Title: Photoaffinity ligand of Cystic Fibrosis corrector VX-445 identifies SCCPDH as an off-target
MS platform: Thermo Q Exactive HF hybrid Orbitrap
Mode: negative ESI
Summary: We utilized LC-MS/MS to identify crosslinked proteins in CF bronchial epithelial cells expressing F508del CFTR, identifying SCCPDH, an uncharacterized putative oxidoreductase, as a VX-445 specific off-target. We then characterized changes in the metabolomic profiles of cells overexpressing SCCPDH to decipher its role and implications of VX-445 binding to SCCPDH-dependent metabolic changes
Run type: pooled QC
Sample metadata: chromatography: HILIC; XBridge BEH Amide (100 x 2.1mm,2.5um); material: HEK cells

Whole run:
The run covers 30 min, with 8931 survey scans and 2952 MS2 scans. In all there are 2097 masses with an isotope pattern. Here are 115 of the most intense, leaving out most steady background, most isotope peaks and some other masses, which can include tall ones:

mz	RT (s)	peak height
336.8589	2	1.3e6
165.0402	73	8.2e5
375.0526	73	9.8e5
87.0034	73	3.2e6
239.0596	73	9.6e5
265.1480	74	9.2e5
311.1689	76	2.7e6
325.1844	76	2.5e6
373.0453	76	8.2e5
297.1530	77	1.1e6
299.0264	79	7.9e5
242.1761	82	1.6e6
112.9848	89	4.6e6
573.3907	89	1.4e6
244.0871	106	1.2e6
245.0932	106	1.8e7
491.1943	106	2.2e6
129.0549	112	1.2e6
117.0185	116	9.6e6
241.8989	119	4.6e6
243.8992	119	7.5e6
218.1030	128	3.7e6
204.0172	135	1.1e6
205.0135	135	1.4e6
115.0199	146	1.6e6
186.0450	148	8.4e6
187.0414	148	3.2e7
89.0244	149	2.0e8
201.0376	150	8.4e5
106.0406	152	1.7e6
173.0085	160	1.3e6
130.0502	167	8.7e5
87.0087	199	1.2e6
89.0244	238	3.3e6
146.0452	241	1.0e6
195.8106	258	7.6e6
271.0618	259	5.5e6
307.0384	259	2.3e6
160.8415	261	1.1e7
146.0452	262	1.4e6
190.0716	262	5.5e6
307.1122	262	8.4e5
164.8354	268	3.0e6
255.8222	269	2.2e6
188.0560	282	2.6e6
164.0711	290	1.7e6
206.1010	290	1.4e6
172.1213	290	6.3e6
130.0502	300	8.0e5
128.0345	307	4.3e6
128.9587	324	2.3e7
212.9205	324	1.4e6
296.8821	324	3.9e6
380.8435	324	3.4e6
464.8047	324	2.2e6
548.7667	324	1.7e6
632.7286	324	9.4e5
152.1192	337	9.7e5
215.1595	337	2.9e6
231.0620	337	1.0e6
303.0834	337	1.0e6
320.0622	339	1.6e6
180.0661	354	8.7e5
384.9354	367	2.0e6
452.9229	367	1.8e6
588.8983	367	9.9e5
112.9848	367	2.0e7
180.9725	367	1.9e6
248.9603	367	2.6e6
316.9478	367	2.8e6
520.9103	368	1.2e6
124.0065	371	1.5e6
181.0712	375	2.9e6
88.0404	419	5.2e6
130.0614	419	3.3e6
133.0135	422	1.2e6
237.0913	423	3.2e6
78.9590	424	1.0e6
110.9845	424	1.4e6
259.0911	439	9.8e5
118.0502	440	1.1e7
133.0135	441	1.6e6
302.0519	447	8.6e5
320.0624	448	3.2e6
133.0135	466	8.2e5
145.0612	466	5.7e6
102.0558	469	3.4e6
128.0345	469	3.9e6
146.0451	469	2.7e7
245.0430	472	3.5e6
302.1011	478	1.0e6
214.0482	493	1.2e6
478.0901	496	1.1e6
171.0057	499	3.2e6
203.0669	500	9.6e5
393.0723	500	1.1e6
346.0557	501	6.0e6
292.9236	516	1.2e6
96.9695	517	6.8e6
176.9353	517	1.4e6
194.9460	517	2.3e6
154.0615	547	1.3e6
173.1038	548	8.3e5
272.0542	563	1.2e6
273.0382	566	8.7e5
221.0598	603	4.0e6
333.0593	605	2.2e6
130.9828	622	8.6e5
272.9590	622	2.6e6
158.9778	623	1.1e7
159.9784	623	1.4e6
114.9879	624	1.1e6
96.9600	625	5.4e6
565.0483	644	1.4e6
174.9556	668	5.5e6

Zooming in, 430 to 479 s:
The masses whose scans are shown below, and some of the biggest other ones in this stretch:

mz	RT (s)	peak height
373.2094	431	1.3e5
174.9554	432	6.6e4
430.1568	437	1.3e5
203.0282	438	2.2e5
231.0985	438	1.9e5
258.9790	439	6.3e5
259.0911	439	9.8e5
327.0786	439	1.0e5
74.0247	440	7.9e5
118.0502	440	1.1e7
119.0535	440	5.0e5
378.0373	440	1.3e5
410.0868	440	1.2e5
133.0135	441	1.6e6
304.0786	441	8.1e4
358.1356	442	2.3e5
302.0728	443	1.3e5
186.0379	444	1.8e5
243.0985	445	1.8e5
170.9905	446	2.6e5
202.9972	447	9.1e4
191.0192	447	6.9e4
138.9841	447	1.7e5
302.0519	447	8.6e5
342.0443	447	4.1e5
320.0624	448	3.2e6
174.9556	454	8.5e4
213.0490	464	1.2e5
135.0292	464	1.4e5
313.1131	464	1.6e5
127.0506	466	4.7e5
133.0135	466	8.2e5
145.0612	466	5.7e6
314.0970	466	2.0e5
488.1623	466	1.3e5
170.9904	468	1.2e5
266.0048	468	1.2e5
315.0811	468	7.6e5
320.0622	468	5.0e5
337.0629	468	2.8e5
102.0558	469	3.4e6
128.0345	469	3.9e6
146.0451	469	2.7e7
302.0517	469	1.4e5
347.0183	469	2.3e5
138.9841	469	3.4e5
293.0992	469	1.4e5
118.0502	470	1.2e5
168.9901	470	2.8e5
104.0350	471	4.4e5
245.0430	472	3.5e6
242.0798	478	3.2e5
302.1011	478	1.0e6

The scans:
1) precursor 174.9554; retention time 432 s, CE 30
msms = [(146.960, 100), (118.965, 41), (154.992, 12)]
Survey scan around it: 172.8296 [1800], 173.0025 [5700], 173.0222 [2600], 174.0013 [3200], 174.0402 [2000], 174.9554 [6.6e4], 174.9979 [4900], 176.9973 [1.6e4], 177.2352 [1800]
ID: Reads as inorganic or metal-containing ion.

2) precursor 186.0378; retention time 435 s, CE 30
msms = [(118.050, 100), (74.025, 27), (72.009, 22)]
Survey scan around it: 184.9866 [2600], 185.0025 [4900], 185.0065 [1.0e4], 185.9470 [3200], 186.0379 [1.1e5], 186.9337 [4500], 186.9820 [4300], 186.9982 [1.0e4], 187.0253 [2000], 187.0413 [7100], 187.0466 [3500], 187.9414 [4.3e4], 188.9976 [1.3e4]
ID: C5H9NNaO5-; most likely C4H9NO3 as [M-H+HCOONa]-. No structure assigned. Another ion of the same compound would help confirm this.
Peak formulas, by exact mass: 72.009: C2H2NO2- (loss of C3H7NaO3); 74.025: C2H4NO2- (loss of C3H5NaO3); 118.050: C4H8NO3- (loss of CHNaO2)

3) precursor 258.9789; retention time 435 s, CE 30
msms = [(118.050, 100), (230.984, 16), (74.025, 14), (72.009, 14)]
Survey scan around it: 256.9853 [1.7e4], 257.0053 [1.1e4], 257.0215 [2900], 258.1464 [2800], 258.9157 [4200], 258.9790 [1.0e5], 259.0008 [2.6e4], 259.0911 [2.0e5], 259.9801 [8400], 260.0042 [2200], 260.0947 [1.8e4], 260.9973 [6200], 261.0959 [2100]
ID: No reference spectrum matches. Formula candidates: C4H8N2O7PS-, score 0.09. The spectrum may be mixed.

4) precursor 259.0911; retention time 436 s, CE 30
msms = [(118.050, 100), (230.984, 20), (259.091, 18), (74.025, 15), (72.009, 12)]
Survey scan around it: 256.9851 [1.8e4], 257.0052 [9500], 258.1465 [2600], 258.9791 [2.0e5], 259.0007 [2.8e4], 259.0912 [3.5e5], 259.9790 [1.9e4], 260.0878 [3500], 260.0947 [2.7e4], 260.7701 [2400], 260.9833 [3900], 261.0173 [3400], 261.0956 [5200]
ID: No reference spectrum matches. No confident formula.

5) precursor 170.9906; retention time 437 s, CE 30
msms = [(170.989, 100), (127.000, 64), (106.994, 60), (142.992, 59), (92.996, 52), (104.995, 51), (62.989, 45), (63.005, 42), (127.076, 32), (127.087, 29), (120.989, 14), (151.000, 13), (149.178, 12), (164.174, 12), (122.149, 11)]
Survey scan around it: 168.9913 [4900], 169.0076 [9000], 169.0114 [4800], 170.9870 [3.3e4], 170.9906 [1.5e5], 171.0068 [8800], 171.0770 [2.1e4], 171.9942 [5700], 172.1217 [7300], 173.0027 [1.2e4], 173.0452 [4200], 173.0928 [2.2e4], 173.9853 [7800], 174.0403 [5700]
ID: [M-H]- of C4H3F3O4; best candidate, uncertain: 2-(trifluoromethyl)propanedioic acid, O=C(O)C(C(=O)O)C(F)(F)F.
Peak formulas, by exact mass: 62.989: CFO2- (loss of C3H2F2O2); 63.005: C2HF2- (loss of C2HFO4); 92.996: C3F3- (loss of CH2O4); 106.994: C3HF2O2- (loss of CHFO2); 127.000: C3H2F3O2- (loss of CO2); 170.989: C4H2F3O4- (precursor)

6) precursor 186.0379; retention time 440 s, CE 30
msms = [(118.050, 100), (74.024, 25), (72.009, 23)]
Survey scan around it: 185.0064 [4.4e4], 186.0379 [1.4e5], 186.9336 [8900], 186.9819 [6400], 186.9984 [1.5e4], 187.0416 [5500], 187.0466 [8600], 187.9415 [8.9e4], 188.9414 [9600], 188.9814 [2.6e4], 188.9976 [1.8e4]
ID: Best ion formula, uncertain: C5H9NNaO5-. Another ion of the same compound would help confirm this.
Peak formulas, by exact mass: 72.009: C2H2NO2- (loss of C3H7NaO3); 74.024: C2H4NO2- (loss of C3H5NaO3); 118.050: C4H8NO3- (loss of CHNaO2)

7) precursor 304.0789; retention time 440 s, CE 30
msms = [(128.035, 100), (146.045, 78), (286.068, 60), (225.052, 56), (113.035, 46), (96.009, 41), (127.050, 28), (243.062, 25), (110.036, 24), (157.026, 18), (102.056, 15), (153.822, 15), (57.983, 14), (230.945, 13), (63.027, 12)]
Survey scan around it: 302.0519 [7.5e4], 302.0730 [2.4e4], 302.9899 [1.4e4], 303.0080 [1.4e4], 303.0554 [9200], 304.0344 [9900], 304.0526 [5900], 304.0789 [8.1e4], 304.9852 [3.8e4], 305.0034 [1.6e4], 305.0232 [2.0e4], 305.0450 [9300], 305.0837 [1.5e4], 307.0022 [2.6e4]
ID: C10H14N3O8-; most likely C10H15N3O8 as [M-H]-. No structure assigned.
Peak formulas, by exact mass: 96.009: C4H2NO2-; 102.056: C4H8NO2-; 110.036: C4H4N3O- (loss of C6H10O7); 113.035: C4H5N2O2- (loss of C6H9NO6); 127.050: C5H7N2O2- (loss of C5H7NO6); 128.035: C5H6NO3- (loss of C5H8N2O5); 146.045: C5H8NO4- (loss of C5H6N2O4); 157.026: C5H5N2O4- (loss of C5H9NO4); 225.052: C9H9N2O5- (loss of CH5NO3); 243.062: C9H11N2O6- (loss of CH3NO2); 286.068: C10H12N3O7- (loss of H2O)
Chance of each structure for C10H15N3O8 [M-H]-: NC(=O)NC(CC(=O)O)C(=O)NC(CCC(=O)O)C(=O)O (in silico) 0.17; other 0.83

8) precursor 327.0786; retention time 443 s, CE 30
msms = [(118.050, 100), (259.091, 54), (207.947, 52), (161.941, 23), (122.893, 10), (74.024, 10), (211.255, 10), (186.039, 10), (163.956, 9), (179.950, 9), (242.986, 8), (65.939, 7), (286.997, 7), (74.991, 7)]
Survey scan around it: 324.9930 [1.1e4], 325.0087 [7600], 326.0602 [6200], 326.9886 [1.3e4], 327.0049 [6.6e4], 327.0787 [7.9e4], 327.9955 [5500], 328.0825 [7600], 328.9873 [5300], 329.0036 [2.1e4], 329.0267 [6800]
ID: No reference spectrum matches. No confident formula. The spectrum may be mixed.

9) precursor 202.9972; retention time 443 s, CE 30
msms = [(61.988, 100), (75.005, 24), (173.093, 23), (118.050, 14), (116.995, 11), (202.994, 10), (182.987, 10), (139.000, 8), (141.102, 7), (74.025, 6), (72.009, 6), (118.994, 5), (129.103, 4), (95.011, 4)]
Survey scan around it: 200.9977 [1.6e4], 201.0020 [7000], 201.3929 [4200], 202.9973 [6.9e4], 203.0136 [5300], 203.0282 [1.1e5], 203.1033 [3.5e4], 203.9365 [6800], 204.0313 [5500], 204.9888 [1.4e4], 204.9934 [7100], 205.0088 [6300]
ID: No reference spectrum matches. No confident formula. The spectrum may be mixed.

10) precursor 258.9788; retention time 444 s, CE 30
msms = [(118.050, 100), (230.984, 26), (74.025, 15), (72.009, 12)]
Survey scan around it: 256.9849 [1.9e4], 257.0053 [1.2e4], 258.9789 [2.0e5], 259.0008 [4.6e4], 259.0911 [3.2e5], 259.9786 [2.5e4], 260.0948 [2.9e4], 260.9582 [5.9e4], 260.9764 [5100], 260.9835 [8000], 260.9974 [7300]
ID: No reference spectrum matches. Formula candidates: C4H8N2O7PS-, score 0.08. The spectrum may be mixed.

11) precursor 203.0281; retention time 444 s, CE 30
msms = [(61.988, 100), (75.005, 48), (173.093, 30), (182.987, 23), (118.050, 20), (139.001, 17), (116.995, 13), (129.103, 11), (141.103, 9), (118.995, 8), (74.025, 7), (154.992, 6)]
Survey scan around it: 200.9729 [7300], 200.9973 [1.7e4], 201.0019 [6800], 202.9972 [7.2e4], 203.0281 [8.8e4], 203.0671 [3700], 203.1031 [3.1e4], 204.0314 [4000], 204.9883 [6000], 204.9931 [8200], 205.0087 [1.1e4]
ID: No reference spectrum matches. Formula candidates: C7H5F2N2O3-, score 0.12. The spectrum may be mixed.

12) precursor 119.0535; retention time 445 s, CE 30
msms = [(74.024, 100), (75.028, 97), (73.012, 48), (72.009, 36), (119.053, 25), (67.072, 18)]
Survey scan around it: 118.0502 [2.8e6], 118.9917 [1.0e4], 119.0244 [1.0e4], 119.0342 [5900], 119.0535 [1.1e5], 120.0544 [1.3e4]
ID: The ion is C4H8NO3-. The selected precursor is its M+1 isotope peak.

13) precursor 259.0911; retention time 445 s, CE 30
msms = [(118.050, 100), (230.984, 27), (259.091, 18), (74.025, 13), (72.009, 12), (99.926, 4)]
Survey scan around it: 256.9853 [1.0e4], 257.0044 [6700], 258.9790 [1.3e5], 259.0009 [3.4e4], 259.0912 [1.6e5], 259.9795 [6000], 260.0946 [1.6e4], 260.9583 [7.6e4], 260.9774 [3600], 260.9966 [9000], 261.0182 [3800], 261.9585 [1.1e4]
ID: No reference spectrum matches. Formula candidates: C10H15N2O6-, score 0.32.

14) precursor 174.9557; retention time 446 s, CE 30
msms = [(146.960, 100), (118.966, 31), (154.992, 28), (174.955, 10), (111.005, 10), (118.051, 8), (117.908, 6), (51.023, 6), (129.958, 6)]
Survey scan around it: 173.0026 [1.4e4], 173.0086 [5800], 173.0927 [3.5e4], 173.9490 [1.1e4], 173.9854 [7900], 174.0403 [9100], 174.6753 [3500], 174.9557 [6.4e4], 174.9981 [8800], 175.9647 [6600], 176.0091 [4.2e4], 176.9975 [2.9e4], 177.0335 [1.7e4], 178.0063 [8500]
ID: Reads as inorganic or metal-containing ion. This scan alone may not settle the call.

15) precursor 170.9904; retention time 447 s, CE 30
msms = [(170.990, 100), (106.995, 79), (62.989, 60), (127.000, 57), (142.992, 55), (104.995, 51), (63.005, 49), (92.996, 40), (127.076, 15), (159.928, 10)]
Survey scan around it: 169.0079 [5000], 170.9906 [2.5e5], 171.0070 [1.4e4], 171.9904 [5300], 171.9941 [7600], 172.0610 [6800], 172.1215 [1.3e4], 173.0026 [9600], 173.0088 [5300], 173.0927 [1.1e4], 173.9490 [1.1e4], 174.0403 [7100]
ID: [M-H]- of C4H3F3O4; best candidate, uncertain: 2-(trifluoromethyl)propanedioic acid, O=C(O)C(C(=O)O)C(F)(F)F.
Peak formulas, by exact mass: 62.989: CFO2- (loss of C3H2F2O2); 63.005: C2HF2- (loss of C2HFO4); 92.996: C3F3- (loss of CH2O4); 106.995: C3HF2O2- (loss of CHFO2); 127.000: C3H2F3O2- (loss of CO2); 170.990: C4H2F3O4- (precursor)

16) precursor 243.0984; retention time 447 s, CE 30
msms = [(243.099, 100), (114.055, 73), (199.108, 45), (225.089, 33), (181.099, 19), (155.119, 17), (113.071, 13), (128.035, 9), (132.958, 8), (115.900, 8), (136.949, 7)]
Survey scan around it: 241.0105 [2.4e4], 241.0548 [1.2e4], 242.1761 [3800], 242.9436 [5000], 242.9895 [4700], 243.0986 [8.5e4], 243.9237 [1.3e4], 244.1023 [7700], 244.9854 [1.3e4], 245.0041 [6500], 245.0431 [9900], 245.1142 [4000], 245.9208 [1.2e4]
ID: [M-H]- of C10H16N2O5; a weak lead is Prolylglutamic acid, O=C(O)CCC(NC(=O)C1CCCN1)C(=O)O or something close to it. Class: Carboxylic acids and derivatives.
Peak formulas, by exact mass: 113.071: C5H9N2O- (loss of C5H6O4); 114.055: C5H8NO2- (loss of C5H7NO3); 128.035: C5H6NO3- (loss of C5H9NO2); 155.119: C8H15N2O- (loss of C2O4); 181.099: C9H13N2O2- (loss of CH2O3); 199.108: C9H15N2O3- (loss of CO2); 225.089: C10H13N2O4- (loss of H2O); 243.099: C10H15N2O5- (precursor)

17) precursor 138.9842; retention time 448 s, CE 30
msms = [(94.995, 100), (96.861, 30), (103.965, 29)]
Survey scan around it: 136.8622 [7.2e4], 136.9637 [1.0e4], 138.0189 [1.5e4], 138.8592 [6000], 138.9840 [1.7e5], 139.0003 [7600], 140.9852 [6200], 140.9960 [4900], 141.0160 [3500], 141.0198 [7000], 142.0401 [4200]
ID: C3HF2O4-; most likely C3H2F2O4 as [M-H]-. No structure assigned. This scan alone may not settle the call.
Peak formulas, by exact mass: 94.995: C2HF2O2- (loss of CO2)
Chance of each structure for C3H2F2O4 [M-H]-: 2,2-difluoropropanedioic acid, O=C(O)C(F)(F)C(=O)O 0.37; other 0.63

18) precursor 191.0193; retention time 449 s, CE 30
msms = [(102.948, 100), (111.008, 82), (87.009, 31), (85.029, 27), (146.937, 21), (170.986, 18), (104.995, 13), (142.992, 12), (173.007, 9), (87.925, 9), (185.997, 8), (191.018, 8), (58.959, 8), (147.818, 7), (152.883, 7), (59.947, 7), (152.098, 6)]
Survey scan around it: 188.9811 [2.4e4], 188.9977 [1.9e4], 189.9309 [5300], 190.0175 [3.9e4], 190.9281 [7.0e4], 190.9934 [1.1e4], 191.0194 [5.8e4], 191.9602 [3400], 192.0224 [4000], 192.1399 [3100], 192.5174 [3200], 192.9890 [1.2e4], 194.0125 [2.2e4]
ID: The ion is C6H7O7-. This scan alone may not settle the call. Some main peaks are unassigned, so the spectrum may be mixed. The spectrum may be mixed.

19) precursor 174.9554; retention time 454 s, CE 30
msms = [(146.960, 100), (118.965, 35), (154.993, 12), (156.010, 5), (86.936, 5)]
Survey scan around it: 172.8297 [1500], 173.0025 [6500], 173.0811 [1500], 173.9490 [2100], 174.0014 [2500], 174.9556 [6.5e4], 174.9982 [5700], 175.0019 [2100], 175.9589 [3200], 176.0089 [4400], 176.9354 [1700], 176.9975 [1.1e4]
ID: Reads as inorganic or metal-containing ion.

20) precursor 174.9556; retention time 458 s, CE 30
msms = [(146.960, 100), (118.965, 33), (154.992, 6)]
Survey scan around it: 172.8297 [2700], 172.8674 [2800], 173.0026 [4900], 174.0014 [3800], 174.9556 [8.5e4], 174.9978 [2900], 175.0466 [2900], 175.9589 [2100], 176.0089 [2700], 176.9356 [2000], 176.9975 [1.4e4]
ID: Reads as inorganic or metal-containing ion.

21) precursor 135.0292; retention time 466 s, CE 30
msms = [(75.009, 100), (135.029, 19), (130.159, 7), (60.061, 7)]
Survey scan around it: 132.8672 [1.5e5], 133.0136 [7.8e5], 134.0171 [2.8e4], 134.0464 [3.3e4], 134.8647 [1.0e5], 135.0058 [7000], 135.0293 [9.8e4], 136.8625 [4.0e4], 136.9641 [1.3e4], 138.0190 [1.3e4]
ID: The ion is C4H7O5-.
Peak formulas, by exact mass: 75.009: C2H3O3- (loss of C2H4O2); 135.029: C4H7O5- (precursor)

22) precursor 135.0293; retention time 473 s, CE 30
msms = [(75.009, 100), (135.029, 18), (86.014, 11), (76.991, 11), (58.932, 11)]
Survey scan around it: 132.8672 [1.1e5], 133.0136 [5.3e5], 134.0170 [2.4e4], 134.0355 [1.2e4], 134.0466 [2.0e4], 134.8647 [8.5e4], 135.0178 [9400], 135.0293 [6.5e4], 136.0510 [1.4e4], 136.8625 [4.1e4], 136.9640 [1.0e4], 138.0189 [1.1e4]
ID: The ion is C4H7O5-.
Peak formulas, by exact mass: 75.009: C2H3O3- (loss of C2H4O2); 135.029: C4H7O5- (precursor)

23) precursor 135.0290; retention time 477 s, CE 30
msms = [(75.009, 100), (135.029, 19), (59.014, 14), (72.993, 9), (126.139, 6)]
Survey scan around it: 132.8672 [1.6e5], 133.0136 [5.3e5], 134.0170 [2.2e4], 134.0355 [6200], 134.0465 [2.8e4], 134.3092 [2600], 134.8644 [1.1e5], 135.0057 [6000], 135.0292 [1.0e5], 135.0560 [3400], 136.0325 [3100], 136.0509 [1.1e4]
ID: The ion is C4H7O5-. Class: Organooxygen compounds.
Peak formulas, by exact mass: 59.014: C2H3O2- (loss of C2H4O3); 72.993: C2HO3- (loss of C2H6O2); 75.009: C2H3O3- (loss of C2H4O2); 135.029: C4H7O5- (precursor)

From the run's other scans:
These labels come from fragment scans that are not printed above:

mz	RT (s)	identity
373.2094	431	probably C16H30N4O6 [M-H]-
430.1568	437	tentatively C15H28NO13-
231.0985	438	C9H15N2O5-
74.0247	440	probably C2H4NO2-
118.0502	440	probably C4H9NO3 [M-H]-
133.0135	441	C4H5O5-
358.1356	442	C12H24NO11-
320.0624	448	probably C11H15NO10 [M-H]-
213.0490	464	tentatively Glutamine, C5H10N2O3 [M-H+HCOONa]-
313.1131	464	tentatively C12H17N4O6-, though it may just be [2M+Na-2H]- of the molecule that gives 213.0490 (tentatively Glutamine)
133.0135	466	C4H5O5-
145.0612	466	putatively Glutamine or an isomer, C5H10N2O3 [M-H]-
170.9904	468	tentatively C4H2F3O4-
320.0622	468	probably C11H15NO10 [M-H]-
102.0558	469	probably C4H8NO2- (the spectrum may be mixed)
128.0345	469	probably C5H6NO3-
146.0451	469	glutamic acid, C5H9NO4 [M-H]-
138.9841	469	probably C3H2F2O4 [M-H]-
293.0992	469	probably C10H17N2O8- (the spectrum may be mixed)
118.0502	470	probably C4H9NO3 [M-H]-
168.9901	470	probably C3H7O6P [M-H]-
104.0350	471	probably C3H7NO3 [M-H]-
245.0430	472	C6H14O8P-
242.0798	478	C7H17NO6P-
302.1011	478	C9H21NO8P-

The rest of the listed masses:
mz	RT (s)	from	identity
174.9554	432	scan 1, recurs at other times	probably an inorganic or metal-containing ion (perhaps background, or a peak's tail)
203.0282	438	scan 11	no label
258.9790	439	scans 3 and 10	no label
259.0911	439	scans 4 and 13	no label
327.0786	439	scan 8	no label
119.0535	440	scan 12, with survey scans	probably an isotope peak of 118.0502
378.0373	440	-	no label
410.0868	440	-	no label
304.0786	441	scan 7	probably C10H15N3O8 [M-H]-
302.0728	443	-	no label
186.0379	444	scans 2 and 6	probably C4H9NO3 [M-H+HCOONa]-
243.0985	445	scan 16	tentatively Prolylglutamic acid or an isomer, C10H16N2O5 [M-H]-
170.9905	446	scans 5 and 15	tentatively 2-(trifluoromethyl)propanedioic acid, C4H3F3O4 [M-H]-
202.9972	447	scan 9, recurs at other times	no label (perhaps background, or a peak's tail)
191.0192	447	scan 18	probably C6H7O7- (the spectrum may be mixed)
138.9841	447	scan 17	probably C3H2F2O4 [M-H]-
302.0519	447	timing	probably [M-H-H2O]- of the molecule that gives 320.0624 (C11H15NO10)
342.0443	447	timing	probably [M+Na-2H]- of the molecule that gives 320.0624 (C11H15NO10)
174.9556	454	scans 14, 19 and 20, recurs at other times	probably an inorganic or metal-containing ion (perhaps background, or a peak's tail)
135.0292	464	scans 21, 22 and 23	C4H7O5-
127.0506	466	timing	probably [M-H-H2O]- of the molecule that gives 145.0612 (putatively Glutamine or an isomer)
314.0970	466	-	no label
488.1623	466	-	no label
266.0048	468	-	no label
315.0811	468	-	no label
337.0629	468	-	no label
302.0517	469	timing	probably [M-H-H2O]- of the molecule that gives 320.0622 (C11H15NO10)
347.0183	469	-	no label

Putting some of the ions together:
- At 448 s, 3 masses probably come from one molecule, C11H15NO10: 320.0624 [M-H]-, 342.0443 [M+Na-2H]- and 302.0519 [M-H-H2O]-.
- At 466 s, 2 masses probably come from one molecule, putatively Glutamine or an isomer (C5H10N2O3): 145.0612 [M-H]- and 127.0506 [M-H-H2O]-.
- At 468 s, 2 masses probably come from one molecule, C11H15NO10: 320.0622 [M-H]- and 302.0517 [M-H-H2O]-.